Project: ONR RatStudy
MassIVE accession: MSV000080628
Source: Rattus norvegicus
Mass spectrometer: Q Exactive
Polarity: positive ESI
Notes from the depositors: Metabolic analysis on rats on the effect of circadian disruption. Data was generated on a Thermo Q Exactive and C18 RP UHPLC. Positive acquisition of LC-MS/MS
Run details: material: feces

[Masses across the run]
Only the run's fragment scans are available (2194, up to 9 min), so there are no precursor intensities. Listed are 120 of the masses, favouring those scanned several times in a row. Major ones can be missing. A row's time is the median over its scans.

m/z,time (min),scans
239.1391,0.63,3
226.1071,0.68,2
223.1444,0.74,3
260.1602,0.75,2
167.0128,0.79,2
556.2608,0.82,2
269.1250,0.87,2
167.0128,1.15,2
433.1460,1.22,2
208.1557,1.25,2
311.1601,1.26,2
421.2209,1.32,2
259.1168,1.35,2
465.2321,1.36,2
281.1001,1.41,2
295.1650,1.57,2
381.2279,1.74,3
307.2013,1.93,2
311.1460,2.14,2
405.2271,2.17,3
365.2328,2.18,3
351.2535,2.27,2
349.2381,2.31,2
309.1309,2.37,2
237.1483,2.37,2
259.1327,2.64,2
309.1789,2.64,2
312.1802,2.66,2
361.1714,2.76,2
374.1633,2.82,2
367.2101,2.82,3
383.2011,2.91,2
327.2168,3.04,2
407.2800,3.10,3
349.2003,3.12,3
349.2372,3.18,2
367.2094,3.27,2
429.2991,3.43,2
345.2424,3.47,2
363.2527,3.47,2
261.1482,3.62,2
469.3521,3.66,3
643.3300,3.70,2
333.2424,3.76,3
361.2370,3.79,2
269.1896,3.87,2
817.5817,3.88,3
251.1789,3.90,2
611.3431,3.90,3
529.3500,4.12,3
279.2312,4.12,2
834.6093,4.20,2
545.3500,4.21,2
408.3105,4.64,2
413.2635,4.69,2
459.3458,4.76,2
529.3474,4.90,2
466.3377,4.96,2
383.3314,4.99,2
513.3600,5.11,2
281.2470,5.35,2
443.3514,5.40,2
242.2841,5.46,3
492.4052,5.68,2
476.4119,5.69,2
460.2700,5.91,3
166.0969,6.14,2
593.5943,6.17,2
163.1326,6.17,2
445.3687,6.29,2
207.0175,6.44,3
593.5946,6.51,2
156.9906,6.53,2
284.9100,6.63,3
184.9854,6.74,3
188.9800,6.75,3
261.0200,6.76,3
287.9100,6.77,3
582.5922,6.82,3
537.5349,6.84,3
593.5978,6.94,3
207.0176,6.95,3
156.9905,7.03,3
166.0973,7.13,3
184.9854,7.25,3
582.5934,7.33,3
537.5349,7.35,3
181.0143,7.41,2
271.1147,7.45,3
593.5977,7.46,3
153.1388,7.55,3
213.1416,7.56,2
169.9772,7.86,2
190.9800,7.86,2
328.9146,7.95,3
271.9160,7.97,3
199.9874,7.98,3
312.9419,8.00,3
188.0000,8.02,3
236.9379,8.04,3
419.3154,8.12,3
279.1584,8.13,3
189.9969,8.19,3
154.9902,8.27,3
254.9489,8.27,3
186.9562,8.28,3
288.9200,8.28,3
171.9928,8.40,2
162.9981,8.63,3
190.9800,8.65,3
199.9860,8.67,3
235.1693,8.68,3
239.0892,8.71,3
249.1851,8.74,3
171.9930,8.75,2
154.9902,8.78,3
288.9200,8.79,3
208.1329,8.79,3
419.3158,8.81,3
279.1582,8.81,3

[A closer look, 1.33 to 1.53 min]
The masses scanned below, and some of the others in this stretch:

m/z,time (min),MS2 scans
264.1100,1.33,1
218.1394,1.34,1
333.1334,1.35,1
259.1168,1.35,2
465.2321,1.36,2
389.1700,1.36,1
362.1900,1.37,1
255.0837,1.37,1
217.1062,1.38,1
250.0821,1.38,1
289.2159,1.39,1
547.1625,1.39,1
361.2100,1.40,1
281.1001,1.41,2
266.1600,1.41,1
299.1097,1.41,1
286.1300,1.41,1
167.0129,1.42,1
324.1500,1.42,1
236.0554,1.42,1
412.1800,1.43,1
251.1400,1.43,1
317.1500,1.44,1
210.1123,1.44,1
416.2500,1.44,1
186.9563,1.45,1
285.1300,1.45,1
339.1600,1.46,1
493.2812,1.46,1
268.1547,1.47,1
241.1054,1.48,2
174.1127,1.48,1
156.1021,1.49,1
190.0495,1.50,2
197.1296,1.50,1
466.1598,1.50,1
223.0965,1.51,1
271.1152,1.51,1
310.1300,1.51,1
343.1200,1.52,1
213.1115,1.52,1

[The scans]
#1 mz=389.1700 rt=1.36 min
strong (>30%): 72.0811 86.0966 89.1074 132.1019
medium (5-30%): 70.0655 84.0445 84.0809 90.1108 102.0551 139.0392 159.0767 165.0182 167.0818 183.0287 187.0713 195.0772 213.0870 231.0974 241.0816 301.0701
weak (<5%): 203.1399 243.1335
C20H25N2O6+; most likely C20H24N2O6 as [M+H]+. No structure assigned.
Assigned peaks:
  301.0701 C16H13O6+
  243.1335 C11H19N2O4+
  241.0816 C10H13N2O5+
  231.0974 C9H15N2O5+
  213.0870 C9H13N2O4+
  203.1399 C9H19N2O3+
  195.0772 C9H11N2O3+
  187.0713 C7H11N2O4+
  183.0287 C8H7O5+
  167.0818 C8H11N2O2+
  165.0182 C8H5O4+
  159.0767 C6H11N2O3+
  139.0392 C7H7O3+
  132.1019 C6H14NO2+
  102.0551 C4H8NO2+
  89.1074 C4H13N2+
  86.0966 C5H12N+
  84.0809 C5H10N+
  84.0445 C4H6NO+
  72.0811 C4H10N+
  70.0655 C4H8N+

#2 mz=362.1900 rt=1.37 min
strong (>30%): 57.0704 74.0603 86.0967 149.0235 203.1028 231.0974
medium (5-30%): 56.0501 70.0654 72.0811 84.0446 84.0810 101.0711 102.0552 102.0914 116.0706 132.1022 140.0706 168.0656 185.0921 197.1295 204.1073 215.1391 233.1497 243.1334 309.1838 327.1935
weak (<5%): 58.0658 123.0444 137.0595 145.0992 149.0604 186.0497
C15H28N3O7+; most likely C15H27N3O7 as [M+H]+. No structure assigned.
Assigned peaks:
  243.1334 C11H19N2O4+
  233.1497 C10H21N2O4+
  231.0974 C9H15N2O5+
  215.1391 C10H19N2O3+
  203.1028 C8H15N2O4+
  197.1295 C10H17N2O2+
  186.0497 C6H8N3O4+
  185.0921 C8H13N2O3+
  168.0656 C8H10NO3+
  149.0604 C9H9O2+
  149.0235 C8H5O3+
  140.0706 C7H10NO2+
  137.0595 C8H9O2+
  132.1022 C6H14NO2+
  123.0444 C7H7O2+
  116.0706 C5H10NO2+
  102.0914 C5H12NO+
  102.0552 C4H8NO2+
  101.0711 C4H9N2O+
  86.0967 C5H12N+
  84.0810 C5H10N+
  84.0446 C4H6NO+
  74.0603 C3H8NO+
  72.0811 C4H10N+
  70.0654 C4H8N+
  58.0658 C3H8N+
  57.0704 C4H9+
  56.0501 C3H6N+

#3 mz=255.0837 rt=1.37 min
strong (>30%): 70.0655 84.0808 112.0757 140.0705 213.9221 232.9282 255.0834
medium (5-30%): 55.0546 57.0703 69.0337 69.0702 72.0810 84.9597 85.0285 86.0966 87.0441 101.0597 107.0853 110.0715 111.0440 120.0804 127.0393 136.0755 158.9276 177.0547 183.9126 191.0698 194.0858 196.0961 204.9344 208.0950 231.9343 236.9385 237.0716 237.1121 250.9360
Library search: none. Formula: undetermined. By mass alone: 120.0804 C8H10N+, 87.0441 C4H7O2+, 85.0285 C4H5O2+, 84.0808 C5H10N+, 72.0810 C4H10N+, 70.0655 C4H8N+, 69.0702 C5H9+, 57.0703 C4H9+, 55.0546 C4H7+. Commonly read as 84.0808 (lysine or pipecolate immonium), 70.0655 (proline immonium), though other structures fit.

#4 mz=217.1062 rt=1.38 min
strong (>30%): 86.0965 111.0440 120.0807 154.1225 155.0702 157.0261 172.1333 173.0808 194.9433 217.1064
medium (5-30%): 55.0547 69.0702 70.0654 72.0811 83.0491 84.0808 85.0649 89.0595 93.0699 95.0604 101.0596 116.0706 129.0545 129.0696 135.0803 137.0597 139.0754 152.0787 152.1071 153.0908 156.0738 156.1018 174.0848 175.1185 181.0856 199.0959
Ion formula probably C9H14N4NaO+.

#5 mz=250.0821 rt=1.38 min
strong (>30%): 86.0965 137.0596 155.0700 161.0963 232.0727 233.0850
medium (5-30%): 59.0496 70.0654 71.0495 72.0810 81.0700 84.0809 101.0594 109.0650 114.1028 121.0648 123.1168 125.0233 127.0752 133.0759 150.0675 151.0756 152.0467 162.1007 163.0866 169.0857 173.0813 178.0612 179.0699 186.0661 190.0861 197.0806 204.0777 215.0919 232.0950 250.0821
Ion formula C11H12N3O4+; adduct and structure open.
Assigned peaks:
  250.0821 precursor
  232.0727 C11H10N3O3+
  204.0777 C10H10N3O2+
  197.0806 C8H11N3O3+•
  186.0661 C10H8N3O+
  179.0699 C10H11O3+
  178.0612 C8H8N3O2+
  163.0866 C9H11N2O+
  155.0700 C8H11O3+
  152.0467 C8H8O3+•
  151.0756 C9H11O2+
  150.0675 C9H10O2+•
  137.0596 C8H9O2+
  133.0759 C8H9N2+
  125.0233 C6H5O3+
  121.0648 C8H9O+
  109.0650 C7H9O+
  101.0594 C5H9O2+
  81.0700 C6H9+
  71.0495 C4H7O+
  70.0654 C4H8N+
  59.0496 C3H7O+

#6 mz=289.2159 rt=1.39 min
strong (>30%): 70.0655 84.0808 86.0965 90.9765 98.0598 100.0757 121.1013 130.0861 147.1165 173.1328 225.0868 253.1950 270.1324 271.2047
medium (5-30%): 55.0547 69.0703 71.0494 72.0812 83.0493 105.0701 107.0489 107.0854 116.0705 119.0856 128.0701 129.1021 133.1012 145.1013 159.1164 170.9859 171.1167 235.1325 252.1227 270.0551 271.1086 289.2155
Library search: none. Formula: undetermined. Precursor loses H2O to 271.2047, 2 H2O to 253.1950. By mass alone: 173.1328 C13H17+, 171.1167 C13H15+, 159.1164 C12H15+, 147.1165 C11H15+, 145.1013 C11H13+, 133.1012 C10H13+, 119.0856 C9H11+, 107.0854 C8H11+, 105.0701 C8H9+, 86.0965 C5H12N+, 84.0808 C5H10N+, 72.0812 C4H10N+, 70.0655 C4H8N+, 69.0703 C5H9+, 55.0547 C4H7+. Commonly read as 86.0965 (leucine or isoleucine immonium), 84.0808 (lysine or pipecolate immonium), 70.0655 (proline immonium), though other structures fit.

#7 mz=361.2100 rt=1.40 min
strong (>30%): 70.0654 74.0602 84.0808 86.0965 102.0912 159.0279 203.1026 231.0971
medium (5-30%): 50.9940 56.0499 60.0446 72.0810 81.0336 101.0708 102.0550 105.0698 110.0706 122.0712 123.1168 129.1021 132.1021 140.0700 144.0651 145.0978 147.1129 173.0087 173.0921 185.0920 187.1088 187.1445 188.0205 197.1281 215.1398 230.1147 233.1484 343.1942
Ion formula probably C15H29N4O6+. This ion alone may not settle the call.
Assigned peaks:
  233.1484 C10H21N2O4+
  231.0971 C9H15N2O5+
  215.1398 C10H19N2O3+
  203.1026 C8H15N2O4+
  197.1281 C10H17N2O2+
  187.1445 C9H19N2O2+
  187.1088 C8H15N2O3+
  185.0920 C8H13N2O3+
  173.0921 C7H13N2O3+
  173.0087 C6H5O6+
  159.0279 C6H7O5+
  147.1129 C6H15N2O2+
  145.0978 C6H13N2O2+
  144.0651 C6H10NO3+
  140.0700 C7H10NO2+
  132.1021 C6H14NO2+
  129.1021 C6H13N2O+
  123.1168 C9H15+
  122.0712 C6H8N3+
  110.0706 C5H8N3+
  105.0698 C8H9+
  102.0912 C5H12NO+
  102.0550 C4H8NO2+
  101.0708 C4H9N2O+
  86.0965 C5H12N+
  84.0808 C5H10N+
  81.0336 C5H5O+
  74.0602 C3H8NO+
  72.0810 C4H10N+
  70.0654 C4H8N+
  60.0446 C2H6NO+
  56.0499 C3H6N+

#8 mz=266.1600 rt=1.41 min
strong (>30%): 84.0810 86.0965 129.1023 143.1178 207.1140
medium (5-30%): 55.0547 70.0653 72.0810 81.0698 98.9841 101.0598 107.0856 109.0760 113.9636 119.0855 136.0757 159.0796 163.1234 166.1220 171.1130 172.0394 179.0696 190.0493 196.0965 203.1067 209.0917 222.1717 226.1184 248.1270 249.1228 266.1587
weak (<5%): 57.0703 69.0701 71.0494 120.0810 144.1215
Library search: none. Formula: undetermined. Precursor loses CO2 to 222.1717, C6H12O6 to 86.0965. By mass alone: 109.0760 C6H9N2+, 86.0965 C5H12N+, 84.0810 C5H10N+, 72.0810 C4H10N+, 70.0653 C4H8N+, 55.0547 C4H7+. Commonly read as 86.0965 (leucine or isoleucine immonium), 84.0810 (lysine or pipecolate immonium), 70.0653 (proline immonium), though other structures fit.

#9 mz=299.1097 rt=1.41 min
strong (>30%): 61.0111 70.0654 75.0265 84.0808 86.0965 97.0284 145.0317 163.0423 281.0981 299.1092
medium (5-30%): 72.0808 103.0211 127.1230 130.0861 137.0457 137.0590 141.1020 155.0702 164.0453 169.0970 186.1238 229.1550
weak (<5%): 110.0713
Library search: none. Formula: undetermined. Precursor loses H2O to 281.0981. By mass alone: 86.0965 C5H12N+, 84.0808 C5H10N+, 72.0808 C4H10N+, 70.0654 C4H8N+. Commonly read as 86.0965 (leucine or isoleucine immonium), 84.0808 (lysine or pipecolate immonium), 70.0654 (proline immonium), though other structures fit.

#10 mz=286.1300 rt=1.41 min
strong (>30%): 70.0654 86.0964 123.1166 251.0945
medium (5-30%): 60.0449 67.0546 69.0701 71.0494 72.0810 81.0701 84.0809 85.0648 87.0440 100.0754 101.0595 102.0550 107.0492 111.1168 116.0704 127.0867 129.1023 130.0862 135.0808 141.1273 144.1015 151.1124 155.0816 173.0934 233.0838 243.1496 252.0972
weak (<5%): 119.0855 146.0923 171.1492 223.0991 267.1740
Ion formula probably C10H24NO6S+.
Assigned peaks:
  251.0945 C10H19O5S+
  233.0838 C10H17O4S+
  223.0991 C9H19O4S+
  151.1124 C10H15O+
  141.1273 C9H17O+
  135.0808 C9H11O+
  123.1166 C9H15+
  119.0855 C9H11+
  111.1168 C8H15+
  107.0492 C7H7O+
  101.0595 C5H9O2+
  87.0440 C4H7O2+
  85.0648 C5H9O+
  81.0701 C6H9+
  71.0494 C4H7O+
  69.0701 C5H9+
  67.0546 C5H7+

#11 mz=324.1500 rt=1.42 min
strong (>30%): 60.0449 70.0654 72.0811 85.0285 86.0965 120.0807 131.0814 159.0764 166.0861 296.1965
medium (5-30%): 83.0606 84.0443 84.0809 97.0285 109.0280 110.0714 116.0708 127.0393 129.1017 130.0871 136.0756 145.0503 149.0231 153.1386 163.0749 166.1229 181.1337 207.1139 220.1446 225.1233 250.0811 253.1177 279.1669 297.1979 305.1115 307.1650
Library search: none. Formula: undetermined. By mass alone: 153.1386 C9H17N2+, 130.0871 C6H12NO2+, 120.0807 C8H10N+, 116.0708 C5H10NO2+, 86.0965 C5H12N+, 85.0285 C4H5O2+, 84.0809 C5H10N+, 84.0443 C4H6NO+, 83.0606 C4H7N2+, 72.0811 C4H10N+, 70.0654 C4H8N+, 60.0449 C2H6NO+. Commonly read as 120.0807 (phenylalanine immonium), 86.0965 (leucine or isoleucine immonium), 84.0809 (lysine or pipecolate immonium), though other structures fit.

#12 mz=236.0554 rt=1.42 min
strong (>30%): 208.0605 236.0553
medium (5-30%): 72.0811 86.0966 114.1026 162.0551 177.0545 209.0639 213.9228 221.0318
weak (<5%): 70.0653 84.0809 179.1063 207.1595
C11H10NO5+; most likely C11H9NO5 as [M+H]+. No structure assigned.
Assigned peaks:
  236.0553 precursor
  208.0605 C10H10NO4+
  177.0545 C10H9O3+
  162.0551 C9H8NO2+

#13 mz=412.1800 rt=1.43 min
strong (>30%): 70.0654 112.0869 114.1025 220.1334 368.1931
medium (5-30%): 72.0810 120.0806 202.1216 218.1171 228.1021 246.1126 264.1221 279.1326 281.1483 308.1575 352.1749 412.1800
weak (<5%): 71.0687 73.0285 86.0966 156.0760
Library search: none. Formula: undetermined. By mass alone: 120.0806 C8H10N+, 72.0810 C4H10N+, 70.0654 C4H8N+. Commonly read as 70.0654 (proline immonium), though other structures fit.

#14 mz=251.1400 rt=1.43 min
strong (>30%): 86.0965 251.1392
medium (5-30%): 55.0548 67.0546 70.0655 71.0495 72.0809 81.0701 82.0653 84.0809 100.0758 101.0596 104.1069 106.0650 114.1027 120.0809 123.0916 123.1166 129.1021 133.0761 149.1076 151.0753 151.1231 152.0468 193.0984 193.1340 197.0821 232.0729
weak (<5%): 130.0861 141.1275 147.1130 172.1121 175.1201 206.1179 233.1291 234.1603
C13H19N2O3+; most likely C13H18N2O3 as [M+H]+. No structure assigned.
Assigned peaks:
  251.1392 precursor
  233.1291 C13H17N2O2+
  206.1179 C12H16NO2+
  197.0821 C13H11NO+•
  193.1340 C11H17N2O+
  193.0984 C10H13N2O2+
  172.1121 C12H14N+
  152.0468 C8H8O3+•
  151.1231 C9H15N2+
  151.0753 C9H11O2+
  149.1076 C9H13N2+
  147.1130 C6H15N2O2+
  141.1275 C9H17O+
  133.0761 C8H9N2+
  130.0861 C6H12NO2+
  129.1021 C6H13N2O+
  123.1166 C9H15+
  123.0916 C7H11N2+
  120.0809 C8H10N+
  106.0650 C7H8N+
  104.1069 C5H14NO+
  101.0596 C5H9O2+
  100.0758 C5H10NO+
  86.0965 C5H12N+
  84.0809 C5H10N+
  82.0653 C5H8N+
  81.0701 C6H9+
  72.0809 C4H10N+
  71.0495 C4H7O+
  70.0655 C4H8N+
  67.0546 C5H7+
  55.0548 C4H7+

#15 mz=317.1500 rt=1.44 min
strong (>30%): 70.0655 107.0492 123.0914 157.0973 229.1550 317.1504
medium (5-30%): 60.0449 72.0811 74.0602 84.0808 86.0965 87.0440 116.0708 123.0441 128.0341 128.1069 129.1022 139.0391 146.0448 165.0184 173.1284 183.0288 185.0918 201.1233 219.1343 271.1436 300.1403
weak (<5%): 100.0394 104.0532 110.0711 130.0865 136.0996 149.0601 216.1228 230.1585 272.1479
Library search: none. Candidate ion formulas, none certain: C17H21N2O4+, score 0.85. The first would be C17H20N2O4 as [M+H]+. Assuming C17H21N2O4+: assigned product ions: 271.1436 C16H19N2O2+, 201.1233 C9H17N2O3+, 185.0918 C8H13N2O3+, 165.0184 C8H5O4+, 157.0973 C7H13N2O2+, 149.0601 C9H9O2+, 146.0448 C5H8NO4+, 139.0391 C7H7O3+, 130.0865 C6H12NO2+, 129.1022 C6H13N2O+, 128.1069 C7H14NO+, 128.0341 C5H6NO3+, 123.0914 C7H11N2+, 123.0441 C7H7O2+, 116.0708 C5H10NO2+, 107.0492 C7H7O+, 100.0394 C4H6NO2+, 87.0440 C4H7O2+, 86.0965 C5H12N+, 84.0808 C5H10N+, 74.0602 C3H8NO+, 72.0811 C4H10N+, 70.0655 C4H8N+, 60.0449 C2H6NO+. Precursor loses CH2O2 to 271.1436.

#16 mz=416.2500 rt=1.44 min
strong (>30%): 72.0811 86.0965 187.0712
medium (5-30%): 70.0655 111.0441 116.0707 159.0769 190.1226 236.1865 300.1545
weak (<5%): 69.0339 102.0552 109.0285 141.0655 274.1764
Ion formula probably C18H34N5O6+.
Assigned peaks:
  300.1545 C13H22N3O5+
  274.1764 C12H24N3O4+
  236.1865 C12H22N5+
  190.1226 C12H16NO+
  187.0712 C7H11N2O4+
  159.0769 C6H11N2O3+
  141.0655 C6H9N2O2+
  116.0707 C5H10NO2+
  111.0441 C6H7O2+
  109.0285 C6H5O2+
  102.0552 C4H8NO2+
  86.0965 C5H12N+
  72.0811 C4H10N+
  70.0655 C4H8N+
  69.0339 C4H5O+

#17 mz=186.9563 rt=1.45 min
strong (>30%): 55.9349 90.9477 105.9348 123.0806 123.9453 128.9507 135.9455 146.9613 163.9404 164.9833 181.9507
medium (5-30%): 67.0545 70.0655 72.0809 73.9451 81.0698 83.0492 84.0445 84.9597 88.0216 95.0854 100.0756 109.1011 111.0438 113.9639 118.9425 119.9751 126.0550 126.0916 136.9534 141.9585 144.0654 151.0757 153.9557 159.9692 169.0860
Reads as inorganic or metal-containing ion.

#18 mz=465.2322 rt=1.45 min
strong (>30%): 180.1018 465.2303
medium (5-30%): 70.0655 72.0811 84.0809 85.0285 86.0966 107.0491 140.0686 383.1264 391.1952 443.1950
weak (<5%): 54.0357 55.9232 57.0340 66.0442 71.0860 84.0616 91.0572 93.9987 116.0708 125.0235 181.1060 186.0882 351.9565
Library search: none. Formula: undetermined. By mass alone: 116.0708 C5H10NO2+, 86.0966 C5H12N+, 85.0285 C4H5O2+, 84.0809 C5H10N+, 72.0811 C4H10N+, 71.0860 C5H11+, 70.0655 C4H8N+, 57.0340 C3H5O+. Commonly read as 86.0966 (leucine or isoleucine immonium), 84.0809 (lysine or pipecolate immonium), 70.0655 (proline immonium), though other structures fit.

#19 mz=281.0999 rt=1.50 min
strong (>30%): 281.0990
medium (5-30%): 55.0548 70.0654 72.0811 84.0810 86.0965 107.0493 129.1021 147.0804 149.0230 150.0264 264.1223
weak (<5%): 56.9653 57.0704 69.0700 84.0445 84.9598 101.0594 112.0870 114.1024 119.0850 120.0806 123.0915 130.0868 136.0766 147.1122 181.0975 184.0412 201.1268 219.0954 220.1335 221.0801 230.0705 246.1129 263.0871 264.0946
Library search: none. Candidate ion formulas, none certain: C10H13N6O4+, score 0.12. Precursor loses C2H4O2 to 221.0801. By mass alone: 147.1122 C6H15N2O2+, 136.0766 C8H10NO+, 130.0868 C6H12NO2+, 123.0915 C7H11N2+, 120.0806 C8H10N+, 119.0850 C9H11+, 86.0965 C5H12N+, 84.0810 C5H10N+, 84.0445 C4H6NO+, 72.0811 C4H10N+, 70.0654 C4H8N+, 69.0700 C5H9+, 57.0704 C4H9+, 55.0548 C4H7+. Commonly read as 86.0965 (leucine or isoleucine immonium), 84.0810 (lysine or pipecolate immonium), 84.0445 (glutamate or glutamine fragment), though other structures fit.

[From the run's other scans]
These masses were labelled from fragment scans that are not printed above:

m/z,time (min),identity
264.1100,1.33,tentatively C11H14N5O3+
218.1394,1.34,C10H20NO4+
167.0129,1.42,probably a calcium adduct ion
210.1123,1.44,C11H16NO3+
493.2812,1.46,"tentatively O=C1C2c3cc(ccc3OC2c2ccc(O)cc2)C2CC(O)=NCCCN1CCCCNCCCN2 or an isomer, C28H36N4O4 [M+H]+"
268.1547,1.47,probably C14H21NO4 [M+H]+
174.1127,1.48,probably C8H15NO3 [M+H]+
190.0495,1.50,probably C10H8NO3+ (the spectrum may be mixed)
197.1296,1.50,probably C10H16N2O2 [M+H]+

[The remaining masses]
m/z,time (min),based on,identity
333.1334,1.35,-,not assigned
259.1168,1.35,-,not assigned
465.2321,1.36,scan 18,not assigned
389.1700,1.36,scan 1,probably C20H24N2O6 [M+H]+
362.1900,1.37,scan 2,probably C15H27N3O7 [M+H]+
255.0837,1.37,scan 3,not assigned
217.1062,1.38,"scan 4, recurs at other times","tentatively C9H14N4NaO+ (perhaps background, or a peak's tail)"
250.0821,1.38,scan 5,C11H12N3O4+
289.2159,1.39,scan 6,not assigned
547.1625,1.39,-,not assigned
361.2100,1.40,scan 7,tentatively C15H29N4O6+
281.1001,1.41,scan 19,not assigned
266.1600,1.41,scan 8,not assigned
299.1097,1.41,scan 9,not assigned
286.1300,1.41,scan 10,tentatively C10H24NO6S+
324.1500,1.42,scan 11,not assigned
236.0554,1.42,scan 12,probably C11H9NO5 [M+H]+
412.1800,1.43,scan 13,not assigned
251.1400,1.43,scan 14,probably C13H18N2O3 [M+H]+
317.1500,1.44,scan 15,not assigned
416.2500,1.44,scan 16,tentatively C18H34N5O6+
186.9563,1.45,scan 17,probably an inorganic or metal-containing ion
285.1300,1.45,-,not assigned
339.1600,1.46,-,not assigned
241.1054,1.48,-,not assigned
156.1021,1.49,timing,probably [M+H-H2O]+ of the molecule that gives 174.1127 (C8H15NO3)
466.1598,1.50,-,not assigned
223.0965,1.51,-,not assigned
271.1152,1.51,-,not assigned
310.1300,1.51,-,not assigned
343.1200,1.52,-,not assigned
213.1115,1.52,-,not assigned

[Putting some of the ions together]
- At 1.48 min, 2 masses probably come from one molecule, C8H15NO3: 174.1127 [M+H]+ and 156.1021 [M+H-H2O]+.